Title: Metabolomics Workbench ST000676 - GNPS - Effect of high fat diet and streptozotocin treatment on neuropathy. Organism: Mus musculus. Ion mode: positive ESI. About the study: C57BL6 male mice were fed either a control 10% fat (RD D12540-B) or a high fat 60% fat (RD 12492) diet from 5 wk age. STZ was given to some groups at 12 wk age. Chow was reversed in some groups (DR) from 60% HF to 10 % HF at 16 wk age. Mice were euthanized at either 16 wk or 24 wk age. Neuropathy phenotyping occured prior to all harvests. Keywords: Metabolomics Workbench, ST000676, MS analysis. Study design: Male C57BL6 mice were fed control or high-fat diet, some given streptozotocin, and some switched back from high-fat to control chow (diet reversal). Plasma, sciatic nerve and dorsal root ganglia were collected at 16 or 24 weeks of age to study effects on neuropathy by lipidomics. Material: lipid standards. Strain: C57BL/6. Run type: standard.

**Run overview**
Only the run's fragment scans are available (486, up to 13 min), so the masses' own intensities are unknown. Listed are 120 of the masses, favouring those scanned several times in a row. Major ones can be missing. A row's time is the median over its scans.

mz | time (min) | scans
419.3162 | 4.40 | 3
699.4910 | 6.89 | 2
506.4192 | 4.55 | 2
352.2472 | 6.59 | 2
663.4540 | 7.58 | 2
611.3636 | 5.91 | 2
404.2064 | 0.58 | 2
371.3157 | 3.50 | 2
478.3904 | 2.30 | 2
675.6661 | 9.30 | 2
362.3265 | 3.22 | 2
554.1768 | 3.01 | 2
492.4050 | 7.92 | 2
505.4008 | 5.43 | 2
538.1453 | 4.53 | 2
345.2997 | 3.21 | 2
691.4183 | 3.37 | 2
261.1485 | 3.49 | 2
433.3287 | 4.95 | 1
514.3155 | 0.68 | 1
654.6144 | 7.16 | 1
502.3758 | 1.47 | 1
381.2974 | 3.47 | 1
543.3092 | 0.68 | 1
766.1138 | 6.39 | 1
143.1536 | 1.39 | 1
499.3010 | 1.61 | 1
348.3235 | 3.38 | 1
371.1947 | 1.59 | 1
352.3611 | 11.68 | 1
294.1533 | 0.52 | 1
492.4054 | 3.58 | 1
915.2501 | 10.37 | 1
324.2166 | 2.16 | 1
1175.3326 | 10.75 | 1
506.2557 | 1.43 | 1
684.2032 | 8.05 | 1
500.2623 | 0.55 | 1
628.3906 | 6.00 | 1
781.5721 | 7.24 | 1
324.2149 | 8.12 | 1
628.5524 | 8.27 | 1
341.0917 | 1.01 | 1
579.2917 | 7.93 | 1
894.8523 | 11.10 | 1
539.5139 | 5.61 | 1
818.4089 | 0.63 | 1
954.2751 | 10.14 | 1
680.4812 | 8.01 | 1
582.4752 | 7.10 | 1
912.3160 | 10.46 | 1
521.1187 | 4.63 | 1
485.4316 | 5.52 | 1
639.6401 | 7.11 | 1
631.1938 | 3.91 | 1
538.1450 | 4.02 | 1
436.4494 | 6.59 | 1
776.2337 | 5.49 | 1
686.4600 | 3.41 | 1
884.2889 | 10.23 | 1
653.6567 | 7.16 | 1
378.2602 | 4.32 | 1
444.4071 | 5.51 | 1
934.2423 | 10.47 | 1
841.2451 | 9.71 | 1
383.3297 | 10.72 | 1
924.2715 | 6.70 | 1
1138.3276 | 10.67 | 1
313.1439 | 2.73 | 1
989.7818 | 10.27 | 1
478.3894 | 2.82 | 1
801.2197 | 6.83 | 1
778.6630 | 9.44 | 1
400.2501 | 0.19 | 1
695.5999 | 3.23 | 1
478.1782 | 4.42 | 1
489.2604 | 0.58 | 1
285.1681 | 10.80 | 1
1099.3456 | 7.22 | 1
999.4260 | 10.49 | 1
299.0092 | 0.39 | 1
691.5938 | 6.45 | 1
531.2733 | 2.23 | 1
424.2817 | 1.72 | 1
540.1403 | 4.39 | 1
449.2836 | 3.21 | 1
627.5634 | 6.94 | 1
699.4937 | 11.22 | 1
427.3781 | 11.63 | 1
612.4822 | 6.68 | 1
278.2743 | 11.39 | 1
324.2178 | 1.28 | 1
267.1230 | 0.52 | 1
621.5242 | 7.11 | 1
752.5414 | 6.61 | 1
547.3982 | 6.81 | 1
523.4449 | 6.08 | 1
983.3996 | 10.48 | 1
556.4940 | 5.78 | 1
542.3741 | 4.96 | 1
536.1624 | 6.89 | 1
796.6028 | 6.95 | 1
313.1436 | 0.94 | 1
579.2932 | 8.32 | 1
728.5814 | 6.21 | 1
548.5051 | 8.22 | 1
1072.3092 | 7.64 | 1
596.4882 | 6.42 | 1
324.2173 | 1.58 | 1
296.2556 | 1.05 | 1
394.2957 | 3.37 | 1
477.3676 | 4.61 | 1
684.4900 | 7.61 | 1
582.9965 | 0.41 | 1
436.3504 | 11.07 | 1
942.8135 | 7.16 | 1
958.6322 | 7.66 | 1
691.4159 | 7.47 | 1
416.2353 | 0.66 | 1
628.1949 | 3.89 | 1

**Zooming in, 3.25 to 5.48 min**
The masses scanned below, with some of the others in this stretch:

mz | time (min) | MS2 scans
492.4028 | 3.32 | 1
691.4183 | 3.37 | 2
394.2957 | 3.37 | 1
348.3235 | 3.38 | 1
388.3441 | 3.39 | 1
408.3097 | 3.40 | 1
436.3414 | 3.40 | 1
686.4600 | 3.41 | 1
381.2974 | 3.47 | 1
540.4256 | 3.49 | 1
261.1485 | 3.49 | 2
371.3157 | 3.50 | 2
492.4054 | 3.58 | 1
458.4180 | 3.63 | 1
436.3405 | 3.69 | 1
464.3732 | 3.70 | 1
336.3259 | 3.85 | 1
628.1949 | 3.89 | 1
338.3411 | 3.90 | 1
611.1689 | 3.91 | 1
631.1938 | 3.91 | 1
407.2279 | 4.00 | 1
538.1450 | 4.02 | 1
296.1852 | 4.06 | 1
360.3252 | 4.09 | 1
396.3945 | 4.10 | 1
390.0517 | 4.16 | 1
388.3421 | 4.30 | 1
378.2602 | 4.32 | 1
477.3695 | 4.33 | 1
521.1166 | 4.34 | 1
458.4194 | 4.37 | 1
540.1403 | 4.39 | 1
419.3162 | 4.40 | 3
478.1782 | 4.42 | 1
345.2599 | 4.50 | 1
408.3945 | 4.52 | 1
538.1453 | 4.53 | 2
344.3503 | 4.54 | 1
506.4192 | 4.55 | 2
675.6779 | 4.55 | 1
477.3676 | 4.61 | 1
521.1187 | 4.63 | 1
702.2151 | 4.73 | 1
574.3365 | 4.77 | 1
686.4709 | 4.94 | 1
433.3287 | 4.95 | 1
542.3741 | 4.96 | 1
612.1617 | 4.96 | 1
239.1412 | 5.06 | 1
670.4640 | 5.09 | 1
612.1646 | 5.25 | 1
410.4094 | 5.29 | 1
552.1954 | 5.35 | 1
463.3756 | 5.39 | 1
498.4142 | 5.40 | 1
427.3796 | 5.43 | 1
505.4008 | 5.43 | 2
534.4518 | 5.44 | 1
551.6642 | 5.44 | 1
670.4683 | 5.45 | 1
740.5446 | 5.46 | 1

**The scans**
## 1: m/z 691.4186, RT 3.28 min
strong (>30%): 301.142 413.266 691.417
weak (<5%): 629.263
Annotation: Ion formula C40H60NaO8+; adduct and structure open. This scan alone may not settle the call.

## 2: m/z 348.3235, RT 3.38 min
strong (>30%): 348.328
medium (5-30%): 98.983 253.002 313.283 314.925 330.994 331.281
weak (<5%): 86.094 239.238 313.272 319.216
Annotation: Ion formula probably C23H42NO+. This scan alone may not settle the call.

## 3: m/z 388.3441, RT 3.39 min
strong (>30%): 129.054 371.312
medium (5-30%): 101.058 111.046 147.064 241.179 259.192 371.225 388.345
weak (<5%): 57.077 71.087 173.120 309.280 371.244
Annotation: Likely Di(2-ethylhexyl) adipate, CCCCC(CC)COC(=O)CCCCC(=O)OCC(CC)CCCC (C22H42O4, [M+NH4]+). Class: Fatty Acyls.
Assigned peaks: 388.345 C22H46NO4+ precursor; 371.312 C22H43O4+ (NH3 lost); 309.280 C20H37O2+; 259.192 C14H27O4+; 147.064 C6H11O4+; 129.054 C6H9O3+; 111.046 C6H7O2+; 101.058 C5H9O2+
Candidates for C22H42O4 [M+NH4]+, with the chance of each: Di(2-ethylhexyl) adipate, CCCCC(CC)COC(=O)CCCCC(=O)OCC(CC)CCCC (0.85); Dioctyl adipate, CCCCCCCCOC(=O)CCCCC(=O)OCCCCCCCC (0.07); none of these (0.08)

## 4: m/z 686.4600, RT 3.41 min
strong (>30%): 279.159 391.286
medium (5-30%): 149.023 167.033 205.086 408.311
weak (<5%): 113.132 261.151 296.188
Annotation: Ion formula probably C40H64NO8+. Another ion of the same compound would help confirm this.
Assigned peaks: 408.311 C24H42NO4+; 391.286 C24H39O4+; 279.159 C16H23O4+; 205.086 C12H13O3+; 167.033 C8H7O4+; 149.023 C8H5O3+

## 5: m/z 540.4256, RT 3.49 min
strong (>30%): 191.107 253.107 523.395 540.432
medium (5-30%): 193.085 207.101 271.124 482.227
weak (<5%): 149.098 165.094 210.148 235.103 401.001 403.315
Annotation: Ion formula probably C31H58NO6+.
Assigned peaks: 540.432 C31H58NO6+ precursor; 523.395 C31H55O6+ (NH3 lost); 253.107 C13H17O5+; 207.101 C12H15O3+; 193.085 C11H13O3+; 191.107 C12H15O2+

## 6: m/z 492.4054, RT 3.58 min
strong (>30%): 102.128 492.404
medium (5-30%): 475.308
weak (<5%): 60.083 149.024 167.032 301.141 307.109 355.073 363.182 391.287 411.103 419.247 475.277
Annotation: Ion formula probably C30H54NO4+. This scan alone may not settle the call.
Assigned peaks: 492.404 C30H54NO4+ precursor; 391.287 C24H39O4+; 102.128 C6H16N+

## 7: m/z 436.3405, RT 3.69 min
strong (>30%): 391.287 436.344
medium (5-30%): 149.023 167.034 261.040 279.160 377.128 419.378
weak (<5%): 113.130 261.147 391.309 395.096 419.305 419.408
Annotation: Ion C26H46NO4+, likely [M+NH4]+ of C26H42O4; structure open. Class: Benzene and substituted derivatives. This scan alone may not settle the call.
Assigned peaks: 436.344 C26H46NO4+ precursor; 391.287 C24H39O4+ (C2H7N lost); 279.160 C16H23O4+; 167.034 C8H7O4+; 149.023 C8H5O3+

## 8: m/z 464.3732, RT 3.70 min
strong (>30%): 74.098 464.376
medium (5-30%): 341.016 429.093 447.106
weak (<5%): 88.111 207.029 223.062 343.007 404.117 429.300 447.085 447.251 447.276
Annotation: Ion formula probably C28H50NO4+.
Assigned peaks: 464.376 C28H50NO4+ precursor; 74.098 C4H12N+

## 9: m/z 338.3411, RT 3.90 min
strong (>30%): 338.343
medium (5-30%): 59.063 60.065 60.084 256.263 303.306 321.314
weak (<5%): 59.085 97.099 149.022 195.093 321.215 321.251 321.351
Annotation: Ion formula C22H44NO+; adduct and structure open.

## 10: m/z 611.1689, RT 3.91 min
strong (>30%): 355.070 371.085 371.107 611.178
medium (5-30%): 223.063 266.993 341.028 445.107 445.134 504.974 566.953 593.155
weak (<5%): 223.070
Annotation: Reads as siloxane background ion. This scan alone may not settle the call.

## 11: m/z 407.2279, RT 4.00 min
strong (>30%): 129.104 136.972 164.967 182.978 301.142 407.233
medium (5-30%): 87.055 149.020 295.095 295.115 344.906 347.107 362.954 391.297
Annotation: By mass alone: 129.104 C6H13N2O+, 87.055 C3H7N2O+.

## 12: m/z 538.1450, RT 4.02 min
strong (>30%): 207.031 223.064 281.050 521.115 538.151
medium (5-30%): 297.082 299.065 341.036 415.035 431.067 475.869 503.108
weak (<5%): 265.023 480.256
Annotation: Losses from the precursor: NH3 to 521.115, H2O + NH3 to 503.108.

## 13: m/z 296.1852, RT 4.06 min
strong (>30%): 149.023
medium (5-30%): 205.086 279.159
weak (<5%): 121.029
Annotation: Tentatively Dibutyl phthalate, CCCCOC(=O)c1ccccc1C(=O)OCCCC or a related isomer (C16H22O4, [M+NH4]+). Class: Benzene and substituted derivatives.
Assigned peaks: 279.159 C16H23O4+ (NH3 lost); 149.023 C8H5O3+

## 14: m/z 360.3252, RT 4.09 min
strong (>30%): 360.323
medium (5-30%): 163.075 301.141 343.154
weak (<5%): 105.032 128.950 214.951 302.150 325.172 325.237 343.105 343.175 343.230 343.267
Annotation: Ion formula C22H43NNaO+; adduct and structure open. Another ion of the same compound would help confirm this.

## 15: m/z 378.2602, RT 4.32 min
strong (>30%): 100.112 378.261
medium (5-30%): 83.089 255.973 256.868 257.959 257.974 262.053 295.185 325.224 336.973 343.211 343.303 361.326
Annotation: Ion formula probably C22H36NO4+. This scan alone may not settle the call.
Assigned peaks: 378.261 C22H36NO4+ precursor; 100.112 C6H14N+

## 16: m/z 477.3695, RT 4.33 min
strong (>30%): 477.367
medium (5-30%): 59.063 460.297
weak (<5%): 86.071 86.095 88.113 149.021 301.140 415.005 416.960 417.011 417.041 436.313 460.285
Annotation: Ion formula probably C28H49N2O4+. Another ion of the same compound would help confirm this.

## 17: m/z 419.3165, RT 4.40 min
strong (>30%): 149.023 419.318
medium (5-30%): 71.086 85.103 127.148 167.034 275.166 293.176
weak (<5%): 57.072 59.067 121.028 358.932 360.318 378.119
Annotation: Likely Diisononyl phthalate, CC(C)CCCCCCOC(=O)c1ccccc1C(=O)OCCCCCCC(C)C or a close isomer (C26H42O4, [M+H]+). Class: Benzene and substituted derivatives.
Assigned peaks: 419.318 C26H43O4+ precursor; 293.176 C17H25O4+; 275.166 C17H23O3+; 167.034 C8H7O4+; 149.023 C8H5O3+; 127.148 C9H19+; 85.103 C6H13+; 71.086 C5H11+

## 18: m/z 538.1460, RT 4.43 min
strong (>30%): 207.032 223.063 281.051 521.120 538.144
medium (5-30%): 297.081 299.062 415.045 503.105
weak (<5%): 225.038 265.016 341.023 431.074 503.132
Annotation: Losses from the precursor: NH3 to 521.120, H2O + NH3 to 503.105.

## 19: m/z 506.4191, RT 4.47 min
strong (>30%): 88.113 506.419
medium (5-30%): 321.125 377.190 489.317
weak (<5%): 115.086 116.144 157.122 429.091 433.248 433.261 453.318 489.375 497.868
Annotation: By mass alone: 116.144 C7H18N+, 88.113 C5H14N+. Formula candidates: C31H56NO4+, score 0.19.

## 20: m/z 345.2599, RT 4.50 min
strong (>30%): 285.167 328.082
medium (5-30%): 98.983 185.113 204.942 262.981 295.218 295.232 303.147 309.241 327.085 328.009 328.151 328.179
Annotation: Losses from the precursor: 2 H2O to 309.241.

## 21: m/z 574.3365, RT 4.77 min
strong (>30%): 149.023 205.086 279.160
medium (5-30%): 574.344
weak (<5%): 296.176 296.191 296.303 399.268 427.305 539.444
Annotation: Ion formula probably C32H48NO8+. Another ion of the same compound would help confirm this.
Assigned peaks: 574.344 C32H48NO8+ precursor; 279.160 C16H23O4+; 205.086 C12H13O3+; 149.023 C8H5O3+

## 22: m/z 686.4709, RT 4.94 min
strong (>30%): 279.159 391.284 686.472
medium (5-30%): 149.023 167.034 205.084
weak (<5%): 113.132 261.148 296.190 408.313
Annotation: Formula candidates: C37H69NO8P+, score 0.13.

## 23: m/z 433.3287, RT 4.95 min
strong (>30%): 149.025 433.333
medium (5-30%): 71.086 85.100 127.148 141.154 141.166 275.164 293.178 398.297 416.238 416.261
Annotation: Ion C27H45O4+, likely [M+H]+ of C27H44O4; structure open.
Assigned peaks: 433.333 C27H45O4+ precursor; 293.178 C17H25O4+; 275.164 C17H23O3+; 149.025 C8H5O3+; 127.148 C9H19+; 85.100 C6H13+; 71.086 C5H11+

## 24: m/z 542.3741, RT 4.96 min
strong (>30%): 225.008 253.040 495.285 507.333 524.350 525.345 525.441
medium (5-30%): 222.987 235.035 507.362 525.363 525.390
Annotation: Losses from the precursor: NH3 to 525.345, H2O + NH3 to 507.333.

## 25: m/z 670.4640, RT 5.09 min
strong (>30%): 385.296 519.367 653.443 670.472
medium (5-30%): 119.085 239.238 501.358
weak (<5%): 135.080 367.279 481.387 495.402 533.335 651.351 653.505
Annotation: Ion formula probably C40H64NO7+.
Assigned peaks: 670.472 C40H64NO7+ precursor; 653.443 C40H61O7+ (NH3 lost); 519.367 C31H51O6+; 501.358 C31H49O5+; 481.387 C29H53O5+; 385.296 C22H41O5+; 239.238 C16H31O+; 119.085 C9H11+

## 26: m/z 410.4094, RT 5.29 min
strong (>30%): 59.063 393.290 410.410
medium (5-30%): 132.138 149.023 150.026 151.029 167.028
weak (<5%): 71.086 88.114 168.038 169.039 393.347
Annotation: Ion formula C25H52N3O+; adduct and structure open. This scan alone may not settle the call.

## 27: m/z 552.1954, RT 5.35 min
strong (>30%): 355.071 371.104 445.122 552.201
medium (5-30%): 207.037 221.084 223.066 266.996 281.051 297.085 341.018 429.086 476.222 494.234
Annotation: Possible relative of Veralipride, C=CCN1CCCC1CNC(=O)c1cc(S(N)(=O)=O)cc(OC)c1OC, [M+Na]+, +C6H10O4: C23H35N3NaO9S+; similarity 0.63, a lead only.

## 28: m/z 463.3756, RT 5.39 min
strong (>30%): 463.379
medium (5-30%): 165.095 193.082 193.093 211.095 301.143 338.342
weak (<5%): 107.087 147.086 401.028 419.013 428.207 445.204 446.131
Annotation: By mass alone: 107.087 C8H11+.

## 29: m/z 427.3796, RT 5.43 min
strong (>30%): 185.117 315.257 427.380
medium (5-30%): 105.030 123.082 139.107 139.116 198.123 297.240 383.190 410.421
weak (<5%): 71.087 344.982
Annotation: Ion C26H51O4+, likely [M+H]+ of C26H50O4; structure open. Class: Fatty Acyls. This scan alone may not settle the call.
Assigned peaks: 427.380 C26H51O4+ precursor; 297.240 C18H33O3+; 185.117 C10H17O3+; 123.082 C8H11O+
Candidates for C26H50O4 [M+H]+, with the chance of each: bis (2ethylhexyl) sebacate, CCCCC(CC)COC(=O)CCCCCCCCC(=O)OCC(CC)CCCC (0.06); Dioctyl sebacate, CCCCCCCCOC(=O)CCCCCCCCC(=O)OCCCCCCCC (0.05); none of these (0.89)

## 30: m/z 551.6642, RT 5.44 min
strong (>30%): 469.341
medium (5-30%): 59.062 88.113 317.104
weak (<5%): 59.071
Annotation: By mass alone: 88.113 C5H14N+, 59.062 C2H7N2+.

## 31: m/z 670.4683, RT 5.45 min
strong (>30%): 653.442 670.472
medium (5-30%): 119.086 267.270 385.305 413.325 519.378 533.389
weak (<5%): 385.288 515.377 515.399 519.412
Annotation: Ion C40H64NO7+, likely [M+NH4]+ of C40H60O7; structure open.
Assigned peaks: 670.472 C40H64NO7+ precursor; 653.442 C40H61O7+ (NH3 lost); 533.389 C32H53O6+; 519.378 C35H51O3+; 413.325 C24H45O5+; 385.305 C26H41O2+; 267.270 C18H35O+; 119.086 C9H11+

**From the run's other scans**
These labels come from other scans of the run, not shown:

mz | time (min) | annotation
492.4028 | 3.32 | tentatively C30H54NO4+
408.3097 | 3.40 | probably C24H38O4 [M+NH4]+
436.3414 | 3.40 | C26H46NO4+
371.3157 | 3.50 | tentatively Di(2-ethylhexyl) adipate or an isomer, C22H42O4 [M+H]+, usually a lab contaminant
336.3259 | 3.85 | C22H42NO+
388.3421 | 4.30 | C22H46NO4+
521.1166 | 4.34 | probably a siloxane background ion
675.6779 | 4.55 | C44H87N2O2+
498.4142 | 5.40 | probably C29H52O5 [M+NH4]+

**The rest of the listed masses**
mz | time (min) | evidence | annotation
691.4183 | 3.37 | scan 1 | probably C40H60NaO8+
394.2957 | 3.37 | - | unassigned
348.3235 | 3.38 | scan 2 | tentatively C23H42NO+
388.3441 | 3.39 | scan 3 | likely Di(2-ethylhexyl) adipate, C22H42O4 [M+NH4]+, usually a lab contaminant
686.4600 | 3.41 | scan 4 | tentatively C40H64NO8+
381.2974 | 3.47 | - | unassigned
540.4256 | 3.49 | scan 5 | tentatively C31H58NO6+
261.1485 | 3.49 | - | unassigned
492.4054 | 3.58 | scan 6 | tentatively C30H54NO4+
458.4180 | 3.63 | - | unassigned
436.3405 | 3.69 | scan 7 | probably C26H42O4 [M+NH4]+
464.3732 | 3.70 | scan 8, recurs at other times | tentatively C28H50NO4+ (perhaps background, or a peak's tail)
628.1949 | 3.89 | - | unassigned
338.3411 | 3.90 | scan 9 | probably C22H44NO+
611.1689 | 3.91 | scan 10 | probably a siloxane background ion
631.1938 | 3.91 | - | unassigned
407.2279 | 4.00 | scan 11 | unassigned
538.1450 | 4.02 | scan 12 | unassigned
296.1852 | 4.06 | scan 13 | tentatively Dibutyl phthalate or an isomer, C16H22O4 [M+NH4]+, usually a lab contaminant
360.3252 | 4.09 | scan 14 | probably C22H43NNaO+
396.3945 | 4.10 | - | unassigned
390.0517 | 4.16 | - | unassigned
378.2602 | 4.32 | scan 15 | tentatively C22H36NO4+
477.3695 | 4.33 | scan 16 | tentatively C28H49N2O4+
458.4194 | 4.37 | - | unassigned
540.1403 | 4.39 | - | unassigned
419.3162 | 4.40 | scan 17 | likely Diisononyl phthalate or an isomer, C26H42O4 [M+H]+, usually a lab contaminant
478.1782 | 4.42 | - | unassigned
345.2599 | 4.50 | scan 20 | unassigned
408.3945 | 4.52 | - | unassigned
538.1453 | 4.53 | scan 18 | unassigned
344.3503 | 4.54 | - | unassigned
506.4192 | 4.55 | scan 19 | unassigned
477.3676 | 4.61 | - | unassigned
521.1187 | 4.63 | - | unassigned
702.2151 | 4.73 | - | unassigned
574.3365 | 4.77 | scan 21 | tentatively C32H48NO8+
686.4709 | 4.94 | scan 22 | unassigned
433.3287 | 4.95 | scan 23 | probably C27H44O4 [M+H]+
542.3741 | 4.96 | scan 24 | unassigned
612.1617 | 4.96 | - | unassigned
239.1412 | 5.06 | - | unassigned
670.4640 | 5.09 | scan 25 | tentatively C40H64NO7+
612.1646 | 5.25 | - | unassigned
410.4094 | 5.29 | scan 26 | probably C25H52N3O+
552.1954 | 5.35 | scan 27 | unassigned
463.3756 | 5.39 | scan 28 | unassigned
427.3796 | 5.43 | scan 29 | probably C26H50O4 [M+H]+
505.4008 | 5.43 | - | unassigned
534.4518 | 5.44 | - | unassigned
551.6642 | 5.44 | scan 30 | unassigned
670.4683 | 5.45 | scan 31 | probably C40H60O7 [M+NH4]+
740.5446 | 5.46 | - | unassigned